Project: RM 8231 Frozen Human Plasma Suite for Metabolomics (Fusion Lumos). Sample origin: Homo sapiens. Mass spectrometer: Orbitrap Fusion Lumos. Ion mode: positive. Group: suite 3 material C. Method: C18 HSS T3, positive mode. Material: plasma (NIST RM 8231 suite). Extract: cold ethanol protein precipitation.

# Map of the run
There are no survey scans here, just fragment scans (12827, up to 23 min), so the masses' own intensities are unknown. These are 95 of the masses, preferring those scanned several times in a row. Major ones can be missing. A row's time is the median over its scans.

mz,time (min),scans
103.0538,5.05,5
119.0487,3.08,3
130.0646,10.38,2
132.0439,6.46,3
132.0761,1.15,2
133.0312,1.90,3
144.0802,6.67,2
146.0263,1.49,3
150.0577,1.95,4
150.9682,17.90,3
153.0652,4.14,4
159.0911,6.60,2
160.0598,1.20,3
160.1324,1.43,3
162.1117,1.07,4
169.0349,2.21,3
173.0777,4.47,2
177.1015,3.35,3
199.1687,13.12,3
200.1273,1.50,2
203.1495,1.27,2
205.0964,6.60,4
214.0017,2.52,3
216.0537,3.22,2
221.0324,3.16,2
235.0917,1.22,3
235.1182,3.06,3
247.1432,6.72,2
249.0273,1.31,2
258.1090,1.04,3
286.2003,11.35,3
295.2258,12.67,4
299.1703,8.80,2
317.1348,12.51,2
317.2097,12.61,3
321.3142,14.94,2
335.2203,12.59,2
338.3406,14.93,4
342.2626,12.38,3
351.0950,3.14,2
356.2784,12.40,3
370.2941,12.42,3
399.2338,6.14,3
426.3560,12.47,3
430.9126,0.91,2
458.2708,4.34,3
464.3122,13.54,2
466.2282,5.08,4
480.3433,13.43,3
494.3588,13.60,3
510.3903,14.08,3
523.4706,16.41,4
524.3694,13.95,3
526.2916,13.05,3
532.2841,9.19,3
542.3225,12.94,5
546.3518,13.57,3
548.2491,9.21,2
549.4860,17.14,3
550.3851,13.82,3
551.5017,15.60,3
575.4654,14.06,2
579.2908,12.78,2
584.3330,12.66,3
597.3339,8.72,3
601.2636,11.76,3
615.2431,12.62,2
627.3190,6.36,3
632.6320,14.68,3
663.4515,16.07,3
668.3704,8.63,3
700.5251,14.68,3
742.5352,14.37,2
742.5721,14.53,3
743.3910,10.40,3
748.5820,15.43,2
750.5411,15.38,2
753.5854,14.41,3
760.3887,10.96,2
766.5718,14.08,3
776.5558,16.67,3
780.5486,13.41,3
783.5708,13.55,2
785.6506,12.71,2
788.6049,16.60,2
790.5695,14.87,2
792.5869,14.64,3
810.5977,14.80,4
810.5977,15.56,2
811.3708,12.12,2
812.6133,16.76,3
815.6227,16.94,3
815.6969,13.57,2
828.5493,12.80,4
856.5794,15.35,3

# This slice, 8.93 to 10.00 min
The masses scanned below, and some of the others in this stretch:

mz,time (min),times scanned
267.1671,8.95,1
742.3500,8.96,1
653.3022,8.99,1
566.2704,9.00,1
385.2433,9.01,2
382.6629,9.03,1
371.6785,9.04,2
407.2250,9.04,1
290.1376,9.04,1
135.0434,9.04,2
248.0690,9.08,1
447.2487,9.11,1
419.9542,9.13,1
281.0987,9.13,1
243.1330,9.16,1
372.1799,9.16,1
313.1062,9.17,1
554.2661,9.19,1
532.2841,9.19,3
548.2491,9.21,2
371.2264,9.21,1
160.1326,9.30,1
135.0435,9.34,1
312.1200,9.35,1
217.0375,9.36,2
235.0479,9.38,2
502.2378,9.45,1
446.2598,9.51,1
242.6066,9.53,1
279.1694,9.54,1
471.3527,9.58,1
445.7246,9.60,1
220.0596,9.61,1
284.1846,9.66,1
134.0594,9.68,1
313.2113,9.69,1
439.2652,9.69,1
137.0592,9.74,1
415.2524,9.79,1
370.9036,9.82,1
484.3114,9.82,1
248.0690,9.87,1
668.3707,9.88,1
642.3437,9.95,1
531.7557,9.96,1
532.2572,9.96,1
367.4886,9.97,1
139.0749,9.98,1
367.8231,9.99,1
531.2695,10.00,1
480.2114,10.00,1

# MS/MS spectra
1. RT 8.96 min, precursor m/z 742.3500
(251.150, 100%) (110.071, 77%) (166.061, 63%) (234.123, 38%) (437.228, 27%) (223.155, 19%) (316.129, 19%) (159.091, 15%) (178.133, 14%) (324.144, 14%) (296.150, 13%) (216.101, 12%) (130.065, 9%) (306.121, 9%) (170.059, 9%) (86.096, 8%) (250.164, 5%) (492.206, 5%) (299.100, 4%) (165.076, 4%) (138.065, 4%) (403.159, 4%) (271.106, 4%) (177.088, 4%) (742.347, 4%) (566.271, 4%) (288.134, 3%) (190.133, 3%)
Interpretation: Ion C34H48N9O10+, likely [M+H]+ of C34H47N9O10; structure open. Estimated probability 0.98. Class: Polypeptides.
Fragment ions:
- 742.347 C34H48N9O10+ (precursor)
- 324.144 C17H18N5O2+
- 316.129 C17H14N7+
- 306.121 C18H16N3O2+
- 299.100 C16H15N2O4+
- 251.150 C14H21NO3+•
- 216.101 C13H14NO2+
- 178.133 C10H16N3+
- 170.059 C11H8NO+
- 166.061 C7H8N3O2+
- 165.076 C7H9N4O+
- 159.091 C10H11N2+
- 130.065 C9H8N+
- 110.071 C5H8N3+
- 86.096 C5H12N+

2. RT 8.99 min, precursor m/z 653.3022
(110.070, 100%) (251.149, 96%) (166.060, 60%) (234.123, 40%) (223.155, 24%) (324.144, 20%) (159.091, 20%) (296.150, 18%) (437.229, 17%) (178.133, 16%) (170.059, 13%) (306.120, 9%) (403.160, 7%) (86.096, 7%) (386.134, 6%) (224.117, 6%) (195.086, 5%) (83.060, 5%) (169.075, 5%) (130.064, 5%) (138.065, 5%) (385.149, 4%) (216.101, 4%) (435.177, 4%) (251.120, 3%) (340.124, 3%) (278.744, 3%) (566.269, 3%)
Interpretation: Ion C31H41N8O8+, likely [M+H]+ of C31H40N8O8; structure open. Estimated probability 0.91.
Fragment ions:
- 403.160 C20H19N8O2+
- 324.144 C17H18N5O2+
- 296.150 C18H20N2O2+•
- 251.149 C12H19N4O2+
- 234.123 C12H16N3O2+
- 224.117 C14H14N3+
- 223.155 C11H19N4O+
- 195.086 C8H11N4O2+
- 178.133 C10H16N3+
- 170.059 C11H8NO+
- 169.075 C11H9N2+
- 166.060 C7H8N3O2+
- 159.091 C10H11N2+
- 138.065 C6H8N3O+
- 130.064 C9H8N+
- 110.070 C5H8N3+
- 86.096 C5H12N+
- 83.060 C4H7N2+

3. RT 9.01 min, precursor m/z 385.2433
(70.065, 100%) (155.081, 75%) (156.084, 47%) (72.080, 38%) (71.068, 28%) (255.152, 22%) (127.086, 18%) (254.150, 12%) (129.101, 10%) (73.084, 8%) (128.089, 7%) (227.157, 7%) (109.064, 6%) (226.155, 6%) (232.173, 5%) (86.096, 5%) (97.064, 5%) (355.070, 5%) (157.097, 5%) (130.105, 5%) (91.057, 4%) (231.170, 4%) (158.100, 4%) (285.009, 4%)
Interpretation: Ion C18H33N4O5+, likely [M+H]+ of C18H32N4O5; structure open. Estimated probability 0.94. Class: Polypeptides.
Structure candidates for C18H32N4O5 [M+H]+, most likely first:
- CC(C)CC(NC(=O)C(NC(=O)CNC(=O)C1CCCN1)C(C)C)C(=O)O (in silico) 10%
- CCC(C)C(NC(=O)C(NC(=O)CNC(=O)C1CCCN1)C(C)C)C(=O)O (in silico) 7%
- not listed 83%
Fragment ions:
- 254.150 C14H22O4+•
- 157.097 C7H13N2O2+
- 155.081 C7H11N2O2+
- 129.101 C6H13N2O+
- 127.086 C6H11N2O+
- 109.064 C7H9O+
- 97.064 C6H9O+
- 86.096 C5H12N+
- 72.080 C4H10N+
- 70.065 C4H8N+

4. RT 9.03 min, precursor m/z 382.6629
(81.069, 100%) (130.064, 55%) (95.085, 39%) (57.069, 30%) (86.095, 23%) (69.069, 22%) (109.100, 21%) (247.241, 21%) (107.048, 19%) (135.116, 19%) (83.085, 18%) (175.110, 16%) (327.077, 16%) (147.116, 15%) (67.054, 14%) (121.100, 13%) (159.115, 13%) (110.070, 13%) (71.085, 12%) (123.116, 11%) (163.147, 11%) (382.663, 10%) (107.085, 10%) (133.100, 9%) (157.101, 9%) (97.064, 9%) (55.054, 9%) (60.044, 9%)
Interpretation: Fragments with one fitting formula: 163.147 C12H19+, 159.115 C12H15+, 147.116 C11H15+, 135.116 C10H15+, 133.100 C10H13+, 130.064 C9H8N+, 123.116 C9H15+, 121.100 C9H13+, 110.070 C5H8N3+, 109.100 C8H13+, 107.085 C8H11+, 107.048 C7H7O+, 97.064 C6H9O+, 95.085 C7H11+, 86.095 C5H12N+, 83.085 C6H11+, 81.069 C6H9+, 71.085 C5H11+, 69.069 C5H9+, 67.054 C5H7+, 60.044 C2H6NO+, 57.069 C4H9+, 55.054 C4H7+. No confident formula. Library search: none.

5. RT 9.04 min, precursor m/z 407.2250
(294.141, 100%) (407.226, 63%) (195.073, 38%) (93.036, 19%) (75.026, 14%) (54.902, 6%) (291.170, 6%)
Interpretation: Comes out with scan 3, and together they fit one molecule, C18H32N4O5, as [M+H]+ there and [M+Na]+ here. That would make the ion C18H32N4NaO5+.
Fragment ions:
- 407.226 C18H32N4NaO5+ (precursor)
- 195.073 C7H12N2NaO3+

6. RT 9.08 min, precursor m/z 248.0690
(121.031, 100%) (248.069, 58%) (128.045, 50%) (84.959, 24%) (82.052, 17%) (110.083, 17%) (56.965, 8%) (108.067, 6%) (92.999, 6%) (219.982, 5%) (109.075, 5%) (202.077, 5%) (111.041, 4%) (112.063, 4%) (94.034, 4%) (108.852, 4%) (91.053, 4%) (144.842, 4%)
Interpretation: [M+H]+, C8H13N3O4S, CCS(=O)(=O)CCn1c([N+](=O)[O-])cnc1C, tinidazole [level 2]. Compound class: Organoheterocyclic compounds > Azoles.
Fragment ions:
- 248.069 C8H14N3O4S+ (precursor)
- 128.045 C4H6N3O2+ from *n1c([N+](=O)[O-])cnc1C
- 121.031 C4H9O2S+ from *CCS(=O)(=O)CC
- 109.075 C6H9N2+ (loss of C2H5NO4S)
- 92.999 C2H5O2S+ (loss of C6H9N3O2)

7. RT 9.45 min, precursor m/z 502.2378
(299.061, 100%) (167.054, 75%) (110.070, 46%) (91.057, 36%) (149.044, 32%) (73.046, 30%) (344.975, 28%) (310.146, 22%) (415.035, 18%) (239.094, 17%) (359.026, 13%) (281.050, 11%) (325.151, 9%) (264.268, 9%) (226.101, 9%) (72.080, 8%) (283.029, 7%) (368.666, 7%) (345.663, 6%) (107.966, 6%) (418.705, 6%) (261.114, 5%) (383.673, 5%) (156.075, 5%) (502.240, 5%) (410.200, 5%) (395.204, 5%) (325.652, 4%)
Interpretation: Fragments with one fitting formula: 149.044 C5H9O5+, 110.070 C5H8N3+, 72.080 C4H10N+. No confident formula. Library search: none.

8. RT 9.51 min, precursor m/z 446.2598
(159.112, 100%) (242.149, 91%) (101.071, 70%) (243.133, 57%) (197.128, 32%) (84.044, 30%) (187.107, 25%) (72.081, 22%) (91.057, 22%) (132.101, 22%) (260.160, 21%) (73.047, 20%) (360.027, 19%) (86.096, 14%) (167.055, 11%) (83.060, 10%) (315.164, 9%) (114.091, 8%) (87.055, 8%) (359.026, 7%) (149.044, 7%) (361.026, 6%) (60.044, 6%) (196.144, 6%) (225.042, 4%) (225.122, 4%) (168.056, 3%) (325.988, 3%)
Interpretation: Ion C19H36N5O7+, likely [M+H]+ of C19H35N5O7; structure open. Estimated probability 0.96. Class: Carboxylic acids and derivatives.
Structure candidates for C19H35N5O7 [M+H]+, most likely first:
- CC(C)CC(NC(=O)C(CCC(N)=O)NC(=O)C(NC(=O)C(N)CO)C(C)C)C(=O)O (in silico) 11%
- not listed 89%
Fragment ions:
- 315.164 C13H23N4O5+ (loss of C6H13NO2)
- 243.133 C11H19N2O4+
- 242.149 C11H20N3O3+
- 197.128 C10H17N2O2+
- 196.144 C10H18N3O+
- 187.107 C8H15N2O3+
- 167.055 C6H7N4O2+
- 159.112 C7H15N2O2+
- 149.044 C6H5N4O+
- 132.101 C6H14NO2+
- 114.091 C6H12NO+
- 101.071 C4H9N2O+
- 87.055 C3H7N2O+
- 86.096 C5H12N+
- 84.044 C4H6NO+
- 83.060 C4H7N2+
- 72.081 C4H10N+
- 60.044 C2H6NO+

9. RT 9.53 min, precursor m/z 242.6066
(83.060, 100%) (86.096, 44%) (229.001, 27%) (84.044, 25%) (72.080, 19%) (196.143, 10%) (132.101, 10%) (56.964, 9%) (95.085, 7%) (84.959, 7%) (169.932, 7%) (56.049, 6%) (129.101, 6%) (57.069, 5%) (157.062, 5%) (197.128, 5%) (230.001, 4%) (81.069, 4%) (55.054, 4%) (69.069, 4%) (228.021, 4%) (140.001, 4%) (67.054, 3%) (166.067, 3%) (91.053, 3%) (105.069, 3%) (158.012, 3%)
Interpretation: No confident formula. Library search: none.

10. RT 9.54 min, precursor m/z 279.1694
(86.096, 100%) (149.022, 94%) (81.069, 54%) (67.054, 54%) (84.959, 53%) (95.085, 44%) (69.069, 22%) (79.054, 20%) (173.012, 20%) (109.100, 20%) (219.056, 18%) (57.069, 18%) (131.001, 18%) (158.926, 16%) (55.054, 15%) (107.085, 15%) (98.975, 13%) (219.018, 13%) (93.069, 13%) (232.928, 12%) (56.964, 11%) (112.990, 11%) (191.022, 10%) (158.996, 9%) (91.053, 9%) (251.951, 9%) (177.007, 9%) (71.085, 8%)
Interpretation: Ion C15H23N2O3+, likely [M+H]+ of C15H22N2O3; structure open. Estimated probability 0.99. Class: Carboxylic acids and derivatives.
Fragment ions:
- 149.022 C8H5O3+ (loss of C7H18N2)
- 109.100 C8H13+ (loss of C7H10N2O3)
- 107.085 C8H11+ (loss of C7H12N2O3)
- 95.085 C7H11+ (loss of C8H12N2O3)
- 93.069 C7H9+ (loss of C8H14N2O3)
- 91.053 C7H7+ (loss of C8H16N2O3)
- 86.096 C5H12N+ (loss of C10H11NO3)
- 81.069 C6H9+ (loss of C9H14N2O3)
- 79.054 C6H7+
- 71.085 C5H11+
- 69.069 C5H9+
- 67.054 C5H7+
- 57.069 C4H9+
- 55.054 C4H7+

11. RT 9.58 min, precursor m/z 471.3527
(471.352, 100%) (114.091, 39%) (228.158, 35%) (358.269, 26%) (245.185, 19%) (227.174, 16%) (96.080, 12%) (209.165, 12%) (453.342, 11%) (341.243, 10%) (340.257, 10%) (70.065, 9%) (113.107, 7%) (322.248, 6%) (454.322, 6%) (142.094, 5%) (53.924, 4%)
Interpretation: [M+H]+ of C24H46N4O5, probably NCCCCCC(=O)NCCCCCC(=O)NCCCCCC(=O)NCCCCCC(=O)O. Estimated probability 0.77. Class: Fatty Acyls.
Structure candidates for C24H46N4O5 [M+H]+, most likely first:
- NCCCCCC(=O)NCCCCCC(=O)NCCCCCC(=O)NCCCCCC(=O)O 77%
- not listed 23%
Fragment ions:
- 471.352 C24H47N4O5+ (precursor)
- 341.243 C21H31N3O+•
- 340.257 C18H34N3O3+ from *C(=O)CCCCCNC(=O)CCCCCNC(=O)CCCCCN
- 245.185 C12H25N2O3+ from *NCCCCCC(=O)NCCCCCC(=O)O
- 228.158 C12H22NO3+ from *CCCCCC(=O)NCCCCCC(=O)O
- 227.174 C12H23N2O2+ from *C(=O)CCCCCNC(=O)CCCCCN
- 114.091 C6H12NO+ from *C(=O)CCCCCN
- 113.107 C6H13N2+
- 96.080 C6H10N+
- 70.065 C4H8N+

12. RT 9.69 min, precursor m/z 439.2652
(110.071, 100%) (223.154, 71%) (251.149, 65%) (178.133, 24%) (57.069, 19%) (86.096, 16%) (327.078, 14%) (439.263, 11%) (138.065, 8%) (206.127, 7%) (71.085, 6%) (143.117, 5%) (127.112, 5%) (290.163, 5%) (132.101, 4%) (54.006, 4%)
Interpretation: Ion C20H35N6O5+, likely [M+H]+ of C20H34N6O5; structure open. Estimated probability 0.98. Class: Polypeptides.
Fragment ions:
- 439.263 C20H35N6O5+ (precursor)
- 290.163 C19H20N3+
- 251.149 C12H19N4O2+ (loss of C8H16N2O3)
- 223.154 C11H19N4O+
- 206.127 C11H16N3O+
- 178.133 C10H16N3+
- 143.117 C7H15N2O+
- 138.065 C6H8N3O+
- 132.101 C6H14NO2+
- 127.112 C8H15O+
- 110.071 C5H8N3+
- 86.096 C5H12N+
- 71.085 C5H11+
- 57.069 C4H9+

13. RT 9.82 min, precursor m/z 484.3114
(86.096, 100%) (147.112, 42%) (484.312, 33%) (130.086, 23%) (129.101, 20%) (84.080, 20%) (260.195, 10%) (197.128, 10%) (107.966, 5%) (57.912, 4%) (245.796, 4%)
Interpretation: Composition C23H42N5O6+; not identified further. Estimated probability 0.98. Class: Polypeptides.
Fragment ions:
- 484.312 C23H42N5O6+ (precursor)
- 260.195 C12H26N3O3+
- 197.128 C10H17N2O2+
- 147.112 C6H15N2O2+
- 130.086 C6H12NO2+
- 129.101 C6H13N2O+
- 86.096 C5H12N+
- 84.080 C5H10N+

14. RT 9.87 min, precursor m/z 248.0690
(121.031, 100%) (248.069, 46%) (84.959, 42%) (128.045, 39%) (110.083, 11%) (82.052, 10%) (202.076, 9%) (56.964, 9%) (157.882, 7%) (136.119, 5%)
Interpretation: [M+H]+ of C8H13N3O4S, probably tinidazole, CCS(=O)(=O)CCn1c([N+](=O)[O-])cnc1C. Estimated probability 0.89. Class: Azoles.
Structure candidates for C8H13N3O4S [M+H]+, most likely first:
- tinidazole, CCS(=O)(=O)CCn1c([N+](=O)[O-])cnc1C 89%
- not listed 11%
Fragment ions:
- 248.069 C8H14N3O4S+ (precursor)
- 128.045 C4H6N3O2+ from *n1c([N+](=O)[O-])cnc1C
- 121.031 C4H9O2S+ from *CCS(=O)(=O)CC

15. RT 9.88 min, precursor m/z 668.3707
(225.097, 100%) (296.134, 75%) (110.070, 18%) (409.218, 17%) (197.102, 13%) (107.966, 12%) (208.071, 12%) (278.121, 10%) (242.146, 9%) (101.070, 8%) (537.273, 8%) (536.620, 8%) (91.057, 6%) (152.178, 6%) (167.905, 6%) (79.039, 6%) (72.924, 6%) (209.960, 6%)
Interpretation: Ion formula probably C29H50N9O9+. Estimated probability 0.55.
Fragment ions:
- 537.273 C23H37N8O7+ (loss of C6H13NO2)
- 278.121 C11H20NO7+
- 225.097 C9H13N4O3+
- 208.071 C9H10N3O3+
- 197.102 C8H13N4O2+
- 110.070 C5H8N3+
- 101.070 C4H9N2O+

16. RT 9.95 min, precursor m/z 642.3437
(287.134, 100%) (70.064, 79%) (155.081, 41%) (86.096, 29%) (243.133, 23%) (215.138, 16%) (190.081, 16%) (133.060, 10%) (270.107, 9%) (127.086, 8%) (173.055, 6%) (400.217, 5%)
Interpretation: Ion C28H48N7O10+, likely [M+H]+ of C28H47N7O10; structure open. Estimated probability 0.96.
Fragment ions:
- 400.217 C17H30N5O6+
- 287.134 C11H19N4O5+
- 243.133 C11H19N2O4+
- 215.138 C10H19N2O3+
- 190.081 C6H12N3O4+
- 155.081 C7H11N2O2+
- 133.060 C4H9N2O3+
- 127.086 C6H11N2O+
- 86.096 C5H12N+
- 70.064 C4H8N+

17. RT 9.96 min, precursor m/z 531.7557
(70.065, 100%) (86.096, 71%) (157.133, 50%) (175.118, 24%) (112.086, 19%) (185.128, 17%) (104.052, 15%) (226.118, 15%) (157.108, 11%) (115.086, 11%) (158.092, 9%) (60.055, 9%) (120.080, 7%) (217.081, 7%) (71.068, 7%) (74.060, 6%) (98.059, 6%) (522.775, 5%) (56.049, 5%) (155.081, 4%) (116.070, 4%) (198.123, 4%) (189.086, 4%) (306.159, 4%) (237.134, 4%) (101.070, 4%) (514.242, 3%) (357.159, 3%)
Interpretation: Fragments with one fitting formula: 158.092 C6H12N3O2+, 157.133 C8H17N2O+, 120.080 C8H10N+, 115.086 C5H11N2O+, 112.086 C5H10N3+, 98.059 C5H8NO+, 86.096 C5H12N+, 74.060 C3H8NO+, 70.065 C4H8N+. No confident formula. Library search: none.

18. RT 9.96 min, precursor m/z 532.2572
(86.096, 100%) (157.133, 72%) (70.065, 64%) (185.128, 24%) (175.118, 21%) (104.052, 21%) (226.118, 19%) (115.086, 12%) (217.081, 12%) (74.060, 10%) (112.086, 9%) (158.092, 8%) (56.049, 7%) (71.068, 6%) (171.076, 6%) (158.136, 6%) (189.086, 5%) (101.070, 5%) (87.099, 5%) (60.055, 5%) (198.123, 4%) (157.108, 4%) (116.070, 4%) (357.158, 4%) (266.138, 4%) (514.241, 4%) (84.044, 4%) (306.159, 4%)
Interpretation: Fragments with one fitting formula: 171.076 C7H11N2O3+, 158.092 C6H12N3O2+, 157.133 C8H17N2O+, 115.086 C5H11N2O+, 112.086 C5H10N3+, 86.096 C5H12N+, 74.060 C3H8NO+, 70.065 C4H8N+, 56.049 C3H6N+. Candidate ion formulas, none certain: C26H38N5O5S+ 0.11. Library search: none.

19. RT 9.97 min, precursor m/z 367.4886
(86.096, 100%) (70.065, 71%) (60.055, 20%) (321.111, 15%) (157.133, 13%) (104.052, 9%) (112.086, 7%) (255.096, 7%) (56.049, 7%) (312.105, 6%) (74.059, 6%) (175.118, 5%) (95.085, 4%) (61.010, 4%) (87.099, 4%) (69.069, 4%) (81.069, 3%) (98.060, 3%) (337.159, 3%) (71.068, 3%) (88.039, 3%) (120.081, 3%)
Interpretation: Fragments with one fitting formula: 157.133 C8H17N2O+, 112.086 C5H10N3+, 86.096 C5H12N+, 74.059 C3H8NO+, 70.065 C4H8N+, 56.049 C3H6N+. No confident formula. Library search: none.

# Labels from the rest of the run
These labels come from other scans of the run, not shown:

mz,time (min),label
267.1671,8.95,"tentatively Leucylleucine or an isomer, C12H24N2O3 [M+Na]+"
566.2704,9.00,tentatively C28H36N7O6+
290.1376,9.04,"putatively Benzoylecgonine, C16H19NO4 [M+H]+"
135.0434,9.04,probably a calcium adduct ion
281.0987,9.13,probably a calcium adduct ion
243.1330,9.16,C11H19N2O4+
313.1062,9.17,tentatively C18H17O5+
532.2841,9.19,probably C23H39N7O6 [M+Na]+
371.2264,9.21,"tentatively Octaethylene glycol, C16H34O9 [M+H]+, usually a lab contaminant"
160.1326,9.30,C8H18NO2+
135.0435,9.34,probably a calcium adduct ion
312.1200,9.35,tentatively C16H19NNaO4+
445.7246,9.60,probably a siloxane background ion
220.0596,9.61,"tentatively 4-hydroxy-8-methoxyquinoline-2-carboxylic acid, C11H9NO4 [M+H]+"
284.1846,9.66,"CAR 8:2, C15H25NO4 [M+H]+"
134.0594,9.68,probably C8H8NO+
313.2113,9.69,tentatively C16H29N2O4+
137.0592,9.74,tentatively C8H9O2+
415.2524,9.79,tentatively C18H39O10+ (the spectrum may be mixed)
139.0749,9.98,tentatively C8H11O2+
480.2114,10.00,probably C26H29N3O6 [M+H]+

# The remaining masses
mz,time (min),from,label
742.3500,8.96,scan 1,probably C34H47N9O10 [M+H]+
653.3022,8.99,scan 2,probably C31H40N8O8 [M+H]+
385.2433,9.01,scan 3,probably C18H32N4O5 [M+H]+
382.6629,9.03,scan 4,no label
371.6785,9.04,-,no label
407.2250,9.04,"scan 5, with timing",probably [M+Na]+ of the molecule that gives 385.2433 (C18H32N4O5)
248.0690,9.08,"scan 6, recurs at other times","putatively tinidazole, C8H13N3O4S [M+H]+ (perhaps background, or a peak's tail)"
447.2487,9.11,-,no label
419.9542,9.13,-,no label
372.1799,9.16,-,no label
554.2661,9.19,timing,probably [M+2Na-H]+ of the molecule that gives 532.2841 (C23H39N7O6)
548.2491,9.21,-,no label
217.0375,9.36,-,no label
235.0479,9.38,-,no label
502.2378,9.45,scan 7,no label
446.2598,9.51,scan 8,probably C19H35N5O7 [M+H]+
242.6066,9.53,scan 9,no label
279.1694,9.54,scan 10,probably C15H22N2O3 [M+H]+
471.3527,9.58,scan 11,"likely NCCCCCC(=O)NCCCCCC(=O)NCCCCCC(=O)NCCCCCC(=O)O, C24H46N4O5 [M+H]+, usually a lab contaminant"
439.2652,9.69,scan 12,probably C20H34N6O5 [M+H]+
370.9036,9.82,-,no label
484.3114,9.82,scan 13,C23H42N5O6+
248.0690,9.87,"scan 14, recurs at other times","likely tinidazole, C8H13N3O4S [M+H]+ (perhaps background, or a peak's tail)"
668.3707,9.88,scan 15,tentatively C29H50N9O9+
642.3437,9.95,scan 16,probably C28H47N7O10 [M+H]+
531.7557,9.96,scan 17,no label
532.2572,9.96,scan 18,no label
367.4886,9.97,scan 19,no label
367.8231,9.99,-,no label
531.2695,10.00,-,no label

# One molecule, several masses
- At 9.01 min, 2 masses probably come from one molecule, C18H32N4O5: 385.2433 [M+H]+ and 407.2250 [M+Na]+.
- At 9.19 min, 2 masses probably come from one molecule, C23H39N7O6: 532.2841 [M+Na]+ and 554.2661 [M+2Na-H]+.